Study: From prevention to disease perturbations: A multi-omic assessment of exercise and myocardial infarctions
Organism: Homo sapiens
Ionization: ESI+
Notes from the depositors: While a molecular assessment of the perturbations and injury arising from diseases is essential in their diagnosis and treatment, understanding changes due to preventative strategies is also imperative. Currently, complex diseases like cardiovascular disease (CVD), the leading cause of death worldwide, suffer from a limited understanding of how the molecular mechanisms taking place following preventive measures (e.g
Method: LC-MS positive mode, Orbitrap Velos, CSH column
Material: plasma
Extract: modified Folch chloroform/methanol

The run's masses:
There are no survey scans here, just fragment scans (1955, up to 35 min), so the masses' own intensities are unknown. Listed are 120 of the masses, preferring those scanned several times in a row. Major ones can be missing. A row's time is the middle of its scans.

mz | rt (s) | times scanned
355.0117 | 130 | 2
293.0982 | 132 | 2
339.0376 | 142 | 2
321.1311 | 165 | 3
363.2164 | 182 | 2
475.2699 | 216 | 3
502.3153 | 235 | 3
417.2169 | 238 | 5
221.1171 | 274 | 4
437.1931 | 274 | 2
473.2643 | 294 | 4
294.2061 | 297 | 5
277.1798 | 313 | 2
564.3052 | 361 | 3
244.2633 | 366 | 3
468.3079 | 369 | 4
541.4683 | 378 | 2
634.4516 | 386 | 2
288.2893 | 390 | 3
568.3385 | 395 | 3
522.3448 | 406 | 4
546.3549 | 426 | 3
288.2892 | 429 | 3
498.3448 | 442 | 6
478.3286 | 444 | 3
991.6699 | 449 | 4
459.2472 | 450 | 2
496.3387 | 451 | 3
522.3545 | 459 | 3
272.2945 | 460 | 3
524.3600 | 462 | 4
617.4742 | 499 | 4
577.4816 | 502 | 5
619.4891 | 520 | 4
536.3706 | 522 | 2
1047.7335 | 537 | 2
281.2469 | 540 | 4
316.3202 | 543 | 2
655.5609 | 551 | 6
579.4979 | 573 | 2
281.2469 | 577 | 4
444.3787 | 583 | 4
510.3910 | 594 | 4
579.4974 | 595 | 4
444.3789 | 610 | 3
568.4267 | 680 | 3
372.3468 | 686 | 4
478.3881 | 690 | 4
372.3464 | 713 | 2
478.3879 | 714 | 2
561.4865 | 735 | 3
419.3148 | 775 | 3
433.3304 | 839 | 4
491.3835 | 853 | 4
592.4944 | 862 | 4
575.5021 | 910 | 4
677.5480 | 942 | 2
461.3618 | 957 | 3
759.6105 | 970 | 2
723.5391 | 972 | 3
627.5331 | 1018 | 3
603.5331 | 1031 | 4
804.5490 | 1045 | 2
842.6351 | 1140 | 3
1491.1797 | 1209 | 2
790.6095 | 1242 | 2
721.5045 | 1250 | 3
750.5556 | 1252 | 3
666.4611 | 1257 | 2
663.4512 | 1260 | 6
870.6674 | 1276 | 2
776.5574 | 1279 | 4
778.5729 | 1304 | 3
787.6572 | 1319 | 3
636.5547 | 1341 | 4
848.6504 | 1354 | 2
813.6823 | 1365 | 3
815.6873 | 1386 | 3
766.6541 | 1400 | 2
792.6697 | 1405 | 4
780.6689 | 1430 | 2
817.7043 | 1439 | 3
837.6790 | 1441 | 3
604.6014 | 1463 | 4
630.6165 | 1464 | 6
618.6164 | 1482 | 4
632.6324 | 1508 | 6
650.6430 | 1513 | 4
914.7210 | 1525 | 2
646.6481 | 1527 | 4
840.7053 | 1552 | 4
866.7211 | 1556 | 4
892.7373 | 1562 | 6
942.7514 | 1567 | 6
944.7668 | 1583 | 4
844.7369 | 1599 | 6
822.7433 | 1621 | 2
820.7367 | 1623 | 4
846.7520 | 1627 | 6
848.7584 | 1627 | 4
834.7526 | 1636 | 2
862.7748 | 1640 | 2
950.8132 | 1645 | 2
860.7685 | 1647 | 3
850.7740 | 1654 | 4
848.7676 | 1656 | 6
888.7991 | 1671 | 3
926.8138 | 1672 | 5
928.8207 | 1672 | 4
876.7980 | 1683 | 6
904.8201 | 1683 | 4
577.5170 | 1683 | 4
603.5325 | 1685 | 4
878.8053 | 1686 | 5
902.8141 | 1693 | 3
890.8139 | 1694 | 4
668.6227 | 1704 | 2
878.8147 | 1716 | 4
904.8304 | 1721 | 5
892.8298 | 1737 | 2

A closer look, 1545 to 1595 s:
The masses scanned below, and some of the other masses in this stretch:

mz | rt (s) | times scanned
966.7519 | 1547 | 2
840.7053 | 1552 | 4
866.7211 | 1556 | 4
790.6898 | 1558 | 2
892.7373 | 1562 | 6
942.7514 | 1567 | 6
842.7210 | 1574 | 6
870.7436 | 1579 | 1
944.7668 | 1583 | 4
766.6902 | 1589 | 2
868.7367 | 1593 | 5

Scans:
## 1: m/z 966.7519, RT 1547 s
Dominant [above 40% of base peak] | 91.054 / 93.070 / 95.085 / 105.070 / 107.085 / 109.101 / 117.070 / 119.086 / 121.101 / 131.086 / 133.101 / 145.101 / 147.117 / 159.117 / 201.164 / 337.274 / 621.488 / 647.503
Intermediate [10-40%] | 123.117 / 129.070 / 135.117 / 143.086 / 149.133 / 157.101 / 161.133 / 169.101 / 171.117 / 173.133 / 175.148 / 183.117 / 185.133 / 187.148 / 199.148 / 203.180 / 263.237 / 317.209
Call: Lipid: TG 60:13 (C63H96O6, [M+NH4]+).
Peak formulas, by exact mass:
647.503 C43H67O4+
621.488 C41H65O4+
337.274 C21H37O3+
263.237 C18H31O+
203.180 C15H23+
201.164 C15H21+
199.148 C15H19+
187.148 C14H19+
185.133 C14H17+
183.117 C14H15+
175.148 C13H19+
173.133 C13H17+
171.117 C13H15+
169.101 C13H13+
161.133 C12H17+
159.117 C12H15+
157.101 C12H13+
149.133 C11H17+
147.117 C11H15+
145.101 C11H13+
143.086 C11H11+
135.117 C10H15+
133.101 C10H13+
131.086 C10H11+
129.070 C10H9+
123.117 C9H15+
121.101 C9H13+
119.086 C9H11+
117.070 C9H9+
109.101 C8H13+
107.085 C8H11+
105.070 C8H9+
95.085 C7H11+
93.070 C7H9+
91.054 C7H7+

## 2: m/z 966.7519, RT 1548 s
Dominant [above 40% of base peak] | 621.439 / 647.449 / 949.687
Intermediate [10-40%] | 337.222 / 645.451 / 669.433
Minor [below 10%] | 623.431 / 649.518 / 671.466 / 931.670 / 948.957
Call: Best ion formula, uncertain: C63H100NO6+.

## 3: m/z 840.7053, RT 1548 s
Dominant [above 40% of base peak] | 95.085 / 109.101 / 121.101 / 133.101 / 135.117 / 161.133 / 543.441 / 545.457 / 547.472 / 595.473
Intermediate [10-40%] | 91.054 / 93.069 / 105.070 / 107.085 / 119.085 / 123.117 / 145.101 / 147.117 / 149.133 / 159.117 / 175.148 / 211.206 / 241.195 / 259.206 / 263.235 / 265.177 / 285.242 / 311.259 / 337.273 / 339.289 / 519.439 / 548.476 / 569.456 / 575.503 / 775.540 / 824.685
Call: Level 3: TG 50:6 | C53H90O6 | [M+NH4]+. Only the total of carbons and double bonds is known.
Peak formulas, by exact mass:
824.685 C53H92O6+•
595.473 C39H63O4+
575.503 C37H67O4+
569.456 C37H61O4+
547.472 C35H63O4+
545.457 C35H61O4+
543.441 C35H59O4+
519.439 C33H59O4+
339.289 C21H39O3+
337.273 C21H37O3+
311.259 C19H35O3+
285.242 C17H33O3+
259.206 C18H27O+
241.195 C18H25+
211.206 C14H27O+
175.148 C13H19+
161.133 C12H17+
159.117 C12H15+
149.133 C11H17+
147.117 C11H15+
145.101 C11H13+
135.117 C10H15+
133.101 C10H13+
123.117 C9H15+
121.101 C9H13+
119.085 C9H11+
109.101 C8H13+
107.085 C8H11+
105.070 C8H9+
95.085 C7H11+
93.069 C7H9+
91.054 C7H7+

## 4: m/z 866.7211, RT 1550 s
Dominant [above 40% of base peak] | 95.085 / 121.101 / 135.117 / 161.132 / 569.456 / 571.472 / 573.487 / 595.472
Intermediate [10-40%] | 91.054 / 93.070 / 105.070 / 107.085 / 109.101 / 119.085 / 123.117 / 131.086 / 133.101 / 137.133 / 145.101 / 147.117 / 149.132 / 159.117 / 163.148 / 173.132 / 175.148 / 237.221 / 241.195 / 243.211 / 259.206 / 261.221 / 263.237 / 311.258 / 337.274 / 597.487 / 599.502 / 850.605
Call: Level 3: TG 52:7 | C55H92O6 | [M+NH4]+. Only the total of carbons and double bonds is known.
Peak formulas, by exact mass:
599.502 C39H67O4+
597.487 C39H65O4+
595.472 C39H63O4+
573.487 C37H65O4+
571.472 C37H63O4+
569.456 C37H61O4+
337.274 C21H37O3+
311.258 C19H35O3+
263.237 C18H31O+
261.221 C18H29O+
259.206 C18H27O+
243.211 C18H27+
241.195 C18H25+
237.221 C16H29O+
175.148 C13H19+
173.132 C13H17+
163.148 C12H19+
161.132 C12H17+
159.117 C12H15+
149.132 C11H17+
147.117 C11H15+
145.101 C11H13+
137.133 C10H17+
135.117 C10H15+
133.101 C10H13+
131.086 C10H11+
123.117 C9H15+
121.101 C9H13+
119.085 C9H11+
109.101 C8H13+
107.085 C8H11+
105.070 C8H9+
95.085 C7H11+
93.070 C7H9+
91.054 C7H7+

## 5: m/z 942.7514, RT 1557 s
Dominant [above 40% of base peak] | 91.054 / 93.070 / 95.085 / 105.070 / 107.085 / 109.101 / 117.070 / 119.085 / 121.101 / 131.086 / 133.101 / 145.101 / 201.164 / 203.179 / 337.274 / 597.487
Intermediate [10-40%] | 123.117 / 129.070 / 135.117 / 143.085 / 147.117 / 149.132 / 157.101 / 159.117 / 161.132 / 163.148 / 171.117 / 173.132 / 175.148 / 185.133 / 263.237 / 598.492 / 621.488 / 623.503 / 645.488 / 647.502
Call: Level 3: TG 58:11 | C61H96O6 | [M+NH4]+.
Peak formulas, by exact mass:
647.502 C43H67O4+
645.488 C43H65O4+
623.503 C41H67O4+
621.488 C41H65O4+
597.487 C39H65O4+
337.274 C21H37O3+
263.237 C18H31O+
203.179 C15H23+
201.164 C15H21+
185.133 C14H17+
175.148 C13H19+
173.132 C13H17+
171.117 C13H15+
163.148 C12H19+
161.132 C12H17+
159.117 C12H15+
157.101 C12H13+
149.132 C11H17+
147.117 C11H15+
145.101 C11H13+
143.085 C11H11+
135.117 C10H15+
133.101 C10H13+
131.086 C10H11+
129.070 C10H9+
123.117 C9H15+
121.101 C9H13+
119.085 C9H11+
117.070 C9H9+
109.101 C8H13+
107.085 C8H11+
105.070 C8H9+
95.085 C7H11+
93.070 C7H9+
91.054 C7H7+

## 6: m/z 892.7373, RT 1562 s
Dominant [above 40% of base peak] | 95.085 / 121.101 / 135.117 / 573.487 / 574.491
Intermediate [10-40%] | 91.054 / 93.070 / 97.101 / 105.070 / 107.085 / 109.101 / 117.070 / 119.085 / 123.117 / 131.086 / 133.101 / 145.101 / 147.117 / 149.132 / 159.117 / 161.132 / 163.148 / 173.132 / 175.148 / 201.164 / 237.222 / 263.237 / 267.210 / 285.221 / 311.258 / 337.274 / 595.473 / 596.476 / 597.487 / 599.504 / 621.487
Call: [M+NH4]+ of TG 54:8, C57H94O6 (rule-based lipid annotation).
Peak formulas, by exact mass:
621.487 C41H65O4+
599.504 C39H67O4+
597.487 C39H65O4+
595.473 C39H63O4+
573.487 C37H65O4+
337.274 C21H37O3+
311.258 C19H35O3+
285.221 C20H29O+
267.210 C20H27+
263.237 C18H31O+
237.222 C16H29O+
201.164 C15H21+
175.148 C13H19+
173.132 C13H17+
163.148 C12H19+
161.132 C12H17+
159.117 C12H15+
149.132 C11H17+
147.117 C11H15+
145.101 C11H13+
135.117 C10H15+
133.101 C10H13+
131.086 C10H11+
123.117 C9H15+
121.101 C9H13+
119.085 C9H11+
117.070 C9H9+
109.101 C8H13+
107.085 C8H11+
105.070 C8H9+
97.101 C7H13+
95.085 C7H11+
93.070 C7H9+
91.054 C7H7+

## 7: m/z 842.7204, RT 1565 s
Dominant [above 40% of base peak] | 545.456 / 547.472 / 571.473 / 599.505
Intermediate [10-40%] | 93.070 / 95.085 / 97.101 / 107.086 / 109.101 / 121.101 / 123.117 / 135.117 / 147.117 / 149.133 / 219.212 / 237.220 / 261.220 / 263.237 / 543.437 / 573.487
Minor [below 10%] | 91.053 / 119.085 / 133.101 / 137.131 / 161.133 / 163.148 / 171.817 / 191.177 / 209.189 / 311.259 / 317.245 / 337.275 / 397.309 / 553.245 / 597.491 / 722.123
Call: triacylglycerol; TG 50:5; C53H92O6; [M+NH4]+.
Peak formulas, by exact mass:
599.505 C39H67O4+
573.487 C37H65O4+
571.473 C37H63O4+
547.472 C35H63O4+
545.456 C35H61O4+
397.309 C27H41O2+
311.259 C19H35O3+
263.237 C18H31O+
261.220 C18H29O+
237.220 C16H29O+
163.148 C12H19+
161.133 C12H17+
149.133 C11H17+
147.117 C11H15+
137.131 C10H17+
135.117 C10H15+
133.101 C10H13+
123.117 C9H15+
121.101 C9H13+
119.085 C9H11+
109.101 C8H13+
107.086 C8H11+
97.101 C7H13+
95.085 C7H11+
93.070 C7H9+

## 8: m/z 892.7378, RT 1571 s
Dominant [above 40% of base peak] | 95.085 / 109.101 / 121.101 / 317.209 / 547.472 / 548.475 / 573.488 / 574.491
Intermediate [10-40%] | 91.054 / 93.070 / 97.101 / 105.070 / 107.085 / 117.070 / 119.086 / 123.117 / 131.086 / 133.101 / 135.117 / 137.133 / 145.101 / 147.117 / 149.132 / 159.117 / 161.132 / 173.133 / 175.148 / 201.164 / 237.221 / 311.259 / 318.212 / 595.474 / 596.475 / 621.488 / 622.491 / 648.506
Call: Level 3: TG 54:8 | C57H94O6 | [M+NH4]+.
Peak formulas, by exact mass:
621.488 C41H65O4+
595.474 C39H63O4+
573.488 C37H65O4+
547.472 C35H63O4+
311.259 C19H35O3+
237.221 C16H29O+
201.164 C15H21+
175.148 C13H19+
173.133 C13H17+
161.132 C12H17+
159.117 C12H15+
149.132 C11H17+
147.117 C11H15+
145.101 C11H13+
137.133 C10H17+
135.117 C10H15+
133.101 C10H13+
131.086 C10H11+
123.117 C9H15+
121.101 C9H13+
119.086 C9H11+
117.070 C9H9+
109.101 C8H13+
107.085 C8H11+
105.070 C8H9+
97.101 C7H13+
95.085 C7H11+
93.070 C7H9+
91.054 C7H7+

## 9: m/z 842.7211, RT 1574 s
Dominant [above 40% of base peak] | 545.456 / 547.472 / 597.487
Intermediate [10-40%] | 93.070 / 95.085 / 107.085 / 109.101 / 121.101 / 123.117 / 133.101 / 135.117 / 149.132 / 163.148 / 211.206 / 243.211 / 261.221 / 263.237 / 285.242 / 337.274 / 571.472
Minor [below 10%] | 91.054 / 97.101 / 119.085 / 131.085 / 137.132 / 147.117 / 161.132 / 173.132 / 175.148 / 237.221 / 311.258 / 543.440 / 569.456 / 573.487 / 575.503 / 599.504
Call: [M+NH4]+ of TG 50:5, C53H92O6 (rule-based lipid annotation).
Peak formulas, by exact mass:
599.504 C39H67O4+
597.487 C39H65O4+
575.503 C37H67O4+
573.487 C37H65O4+
571.472 C37H63O4+
569.456 C37H61O4+
547.472 C35H63O4+
545.456 C35H61O4+
543.440 C35H59O4+
337.274 C21H37O3+
311.258 C19H35O3+
285.242 C17H33O3+
263.237 C18H31O+
261.221 C18H29O+
243.211 C18H27+
237.221 C16H29O+
211.206 C14H27O+
175.148 C13H19+
173.132 C13H17+
163.148 C12H19+
161.132 C12H17+
149.132 C11H17+
147.117 C11H15+
137.132 C10H17+
135.117 C10H15+
133.101 C10H13+
131.085 C10H11+
123.117 C9H15+
121.101 C9H13+
119.085 C9H11+
109.101 C8H13+
107.085 C8H11+
97.101 C7H13+
95.085 C7H11+
93.070 C7H9+
91.054 C7H7+

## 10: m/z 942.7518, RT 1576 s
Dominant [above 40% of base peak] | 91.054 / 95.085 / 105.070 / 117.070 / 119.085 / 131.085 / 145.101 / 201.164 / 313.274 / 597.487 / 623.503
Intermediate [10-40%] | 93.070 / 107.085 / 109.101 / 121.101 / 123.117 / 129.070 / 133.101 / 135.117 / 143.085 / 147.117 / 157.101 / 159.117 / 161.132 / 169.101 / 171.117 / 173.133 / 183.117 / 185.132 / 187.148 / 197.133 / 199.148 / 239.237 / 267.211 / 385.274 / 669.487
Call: Level 3: TG 58:11 | C61H96O6 | [M+NH4]+. Sum composition; the individual chains are not resolved.
Peak formulas, by exact mass:
669.487 C45H65O4+
623.503 C41H67O4+
597.487 C39H65O4+
385.274 C25H37O3+
313.274 C19H37O3+
267.211 C20H27+
239.237 C16H31O+
201.164 C15H21+
199.148 C15H19+
197.133 C15H17+
187.148 C14H19+
185.132 C14H17+
183.117 C14H15+
173.133 C13H17+
171.117 C13H15+
169.101 C13H13+
161.132 C12H17+
159.117 C12H15+
157.101 C12H13+
147.117 C11H15+
145.101 C11H13+
143.085 C11H11+
135.117 C10H15+
133.101 C10H13+
131.085 C10H11+
129.070 C10H9+
123.117 C9H15+
121.101 C9H13+
119.085 C9H11+
117.070 C9H9+
109.101 C8H13+
107.085 C8H11+
105.070 C8H9+
95.085 C7H11+
93.070 C7H9+
91.054 C7H7+

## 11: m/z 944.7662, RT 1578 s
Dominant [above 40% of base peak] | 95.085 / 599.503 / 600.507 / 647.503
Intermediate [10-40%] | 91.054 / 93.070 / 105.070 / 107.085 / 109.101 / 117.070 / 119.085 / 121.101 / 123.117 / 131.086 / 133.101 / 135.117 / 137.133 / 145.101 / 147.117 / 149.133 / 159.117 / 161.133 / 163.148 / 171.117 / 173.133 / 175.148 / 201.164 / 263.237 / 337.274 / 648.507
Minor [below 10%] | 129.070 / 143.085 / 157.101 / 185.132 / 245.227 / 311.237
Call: Lipid: TG 58:10 (C61H98O6, [M+NH4]+). Sum composition; the individual chains are not resolved.
Peak formulas, by exact mass:
647.503 C43H67O4+
599.503 C39H67O4+
337.274 C21H37O3+
311.237 C22H31O+
263.237 C18H31O+
245.227 C18H29+
201.164 C15H21+
185.132 C14H17+
175.148 C13H19+
173.133 C13H17+
171.117 C13H15+
163.148 C12H19+
161.133 C12H17+
159.117 C12H15+
157.101 C12H13+
149.133 C11H17+
147.117 C11H15+
145.101 C11H13+
143.085 C11H11+
137.133 C10H17+
135.117 C10H15+
133.101 C10H13+
131.086 C10H11+
129.070 C10H9+
123.117 C9H15+
121.101 C9H13+
119.085 C9H11+
117.070 C9H9+
109.101 C8H13+
107.085 C8H11+
105.070 C8H9+
95.085 C7H11+
93.070 C7H9+
91.054 C7H7+

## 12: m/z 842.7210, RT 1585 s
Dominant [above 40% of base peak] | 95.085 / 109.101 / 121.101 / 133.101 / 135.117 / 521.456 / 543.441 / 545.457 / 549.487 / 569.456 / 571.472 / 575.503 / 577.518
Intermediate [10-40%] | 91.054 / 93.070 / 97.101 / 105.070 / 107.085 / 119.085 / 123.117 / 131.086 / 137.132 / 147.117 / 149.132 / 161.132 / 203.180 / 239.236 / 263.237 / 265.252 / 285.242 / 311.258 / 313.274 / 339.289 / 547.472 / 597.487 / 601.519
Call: triacylglycerol; TG 50:5; C53H92O6; [M+NH4]+.
Peak formulas, by exact mass:
601.519 C39H69O4+
597.487 C39H65O4+
577.518 C37H69O4+
575.503 C37H67O4+
571.472 C37H63O4+
569.456 C37H61O4+
549.487 C35H65O4+
547.472 C35H63O4+
545.457 C35H61O4+
543.441 C35H59O4+
521.456 C33H61O4+
339.289 C21H39O3+
313.274 C19H37O3+
311.258 C19H35O3+
285.242 C17H33O3+
265.252 C18H33O+
263.237 C18H31O+
239.236 C16H31O+
203.180 C15H23+
161.132 C12H17+
149.132 C11H17+
147.117 C11H15+
137.132 C10H17+
135.117 C10H15+
133.101 C10H13+
131.086 C10H11+
123.117 C9H15+
121.101 C9H13+
119.085 C9H11+
109.101 C8H13+
107.085 C8H11+
105.070 C8H9+
97.101 C7H13+
95.085 C7H11+
93.070 C7H9+
91.054 C7H7+

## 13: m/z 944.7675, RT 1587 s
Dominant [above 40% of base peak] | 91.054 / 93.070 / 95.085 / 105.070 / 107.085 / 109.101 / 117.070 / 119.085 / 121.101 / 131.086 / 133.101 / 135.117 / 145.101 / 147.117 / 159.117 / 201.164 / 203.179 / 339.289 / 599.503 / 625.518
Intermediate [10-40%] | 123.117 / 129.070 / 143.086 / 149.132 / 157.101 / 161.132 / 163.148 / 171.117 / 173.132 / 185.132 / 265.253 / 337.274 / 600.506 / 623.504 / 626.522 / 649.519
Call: [M+NH4]+ of TG 58:10, C61H98O6 (rule-based lipid annotation). Only the total of carbons and double bonds is known.
Peak formulas, by exact mass:
649.519 C43H69O4+
625.518 C41H69O4+
623.504 C41H67O4+
599.503 C39H67O4+
339.289 C21H39O3+
337.274 C21H37O3+
265.253 C18H33O+
203.179 C15H23+
201.164 C15H21+
185.132 C14H17+
173.132 C13H17+
171.117 C13H15+
163.148 C12H19+
161.132 C12H17+
159.117 C12H15+
157.101 C12H13+
149.132 C11H17+
147.117 C11H15+
145.101 C11H13+
143.086 C11H11+
135.117 C10H15+
133.101 C10H13+
131.086 C10H11+
129.070 C10H9+
123.117 C9H15+
121.101 C9H13+
119.085 C9H11+
117.070 C9H9+
109.101 C8H13+
107.085 C8H11+
105.070 C8H9+
95.085 C7H11+
93.070 C7H9+
91.054 C7H7+

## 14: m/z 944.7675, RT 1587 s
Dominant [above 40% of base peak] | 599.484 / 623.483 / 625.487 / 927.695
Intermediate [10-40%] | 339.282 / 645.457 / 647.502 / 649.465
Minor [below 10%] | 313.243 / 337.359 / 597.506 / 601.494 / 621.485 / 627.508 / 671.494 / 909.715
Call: Best ion formula, uncertain: C61H102NO6+.

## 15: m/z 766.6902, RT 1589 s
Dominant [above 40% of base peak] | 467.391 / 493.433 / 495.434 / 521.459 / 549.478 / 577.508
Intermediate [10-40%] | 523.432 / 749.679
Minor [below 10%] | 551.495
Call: Composition C47H92NO6+; not identified further.

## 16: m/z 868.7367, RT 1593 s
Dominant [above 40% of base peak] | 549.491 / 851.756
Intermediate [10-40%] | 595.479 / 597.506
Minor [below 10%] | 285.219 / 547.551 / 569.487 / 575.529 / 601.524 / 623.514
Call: Composition C55H98NO6+; not identified further.
Peak formulas, by exact mass:
595.479 C35H65NO6+•
549.491 C38H63NO+•

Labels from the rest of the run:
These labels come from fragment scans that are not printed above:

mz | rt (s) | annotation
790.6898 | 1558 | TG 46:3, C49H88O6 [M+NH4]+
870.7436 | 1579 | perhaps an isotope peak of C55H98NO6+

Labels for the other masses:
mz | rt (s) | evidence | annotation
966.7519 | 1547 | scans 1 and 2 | TG 60:13, C63H96O6 [M+NH4]+
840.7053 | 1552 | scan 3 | TG 50:6, C53H90O6 [M+NH4]+
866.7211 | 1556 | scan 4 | TG 52:7, C55H92O6 [M+NH4]+
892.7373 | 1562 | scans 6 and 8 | TG 54:8, C57H94O6 [M+NH4]+
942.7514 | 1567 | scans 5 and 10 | TG 58:11, C61H96O6 [M+NH4]+
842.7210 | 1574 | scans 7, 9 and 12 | TG 50:5, C53H92O6 [M+NH4]+
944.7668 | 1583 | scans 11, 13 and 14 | TG 58:10, C61H98O6 [M+NH4]+
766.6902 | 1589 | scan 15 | probably C47H92NO6+
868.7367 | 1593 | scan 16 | C55H98NO6+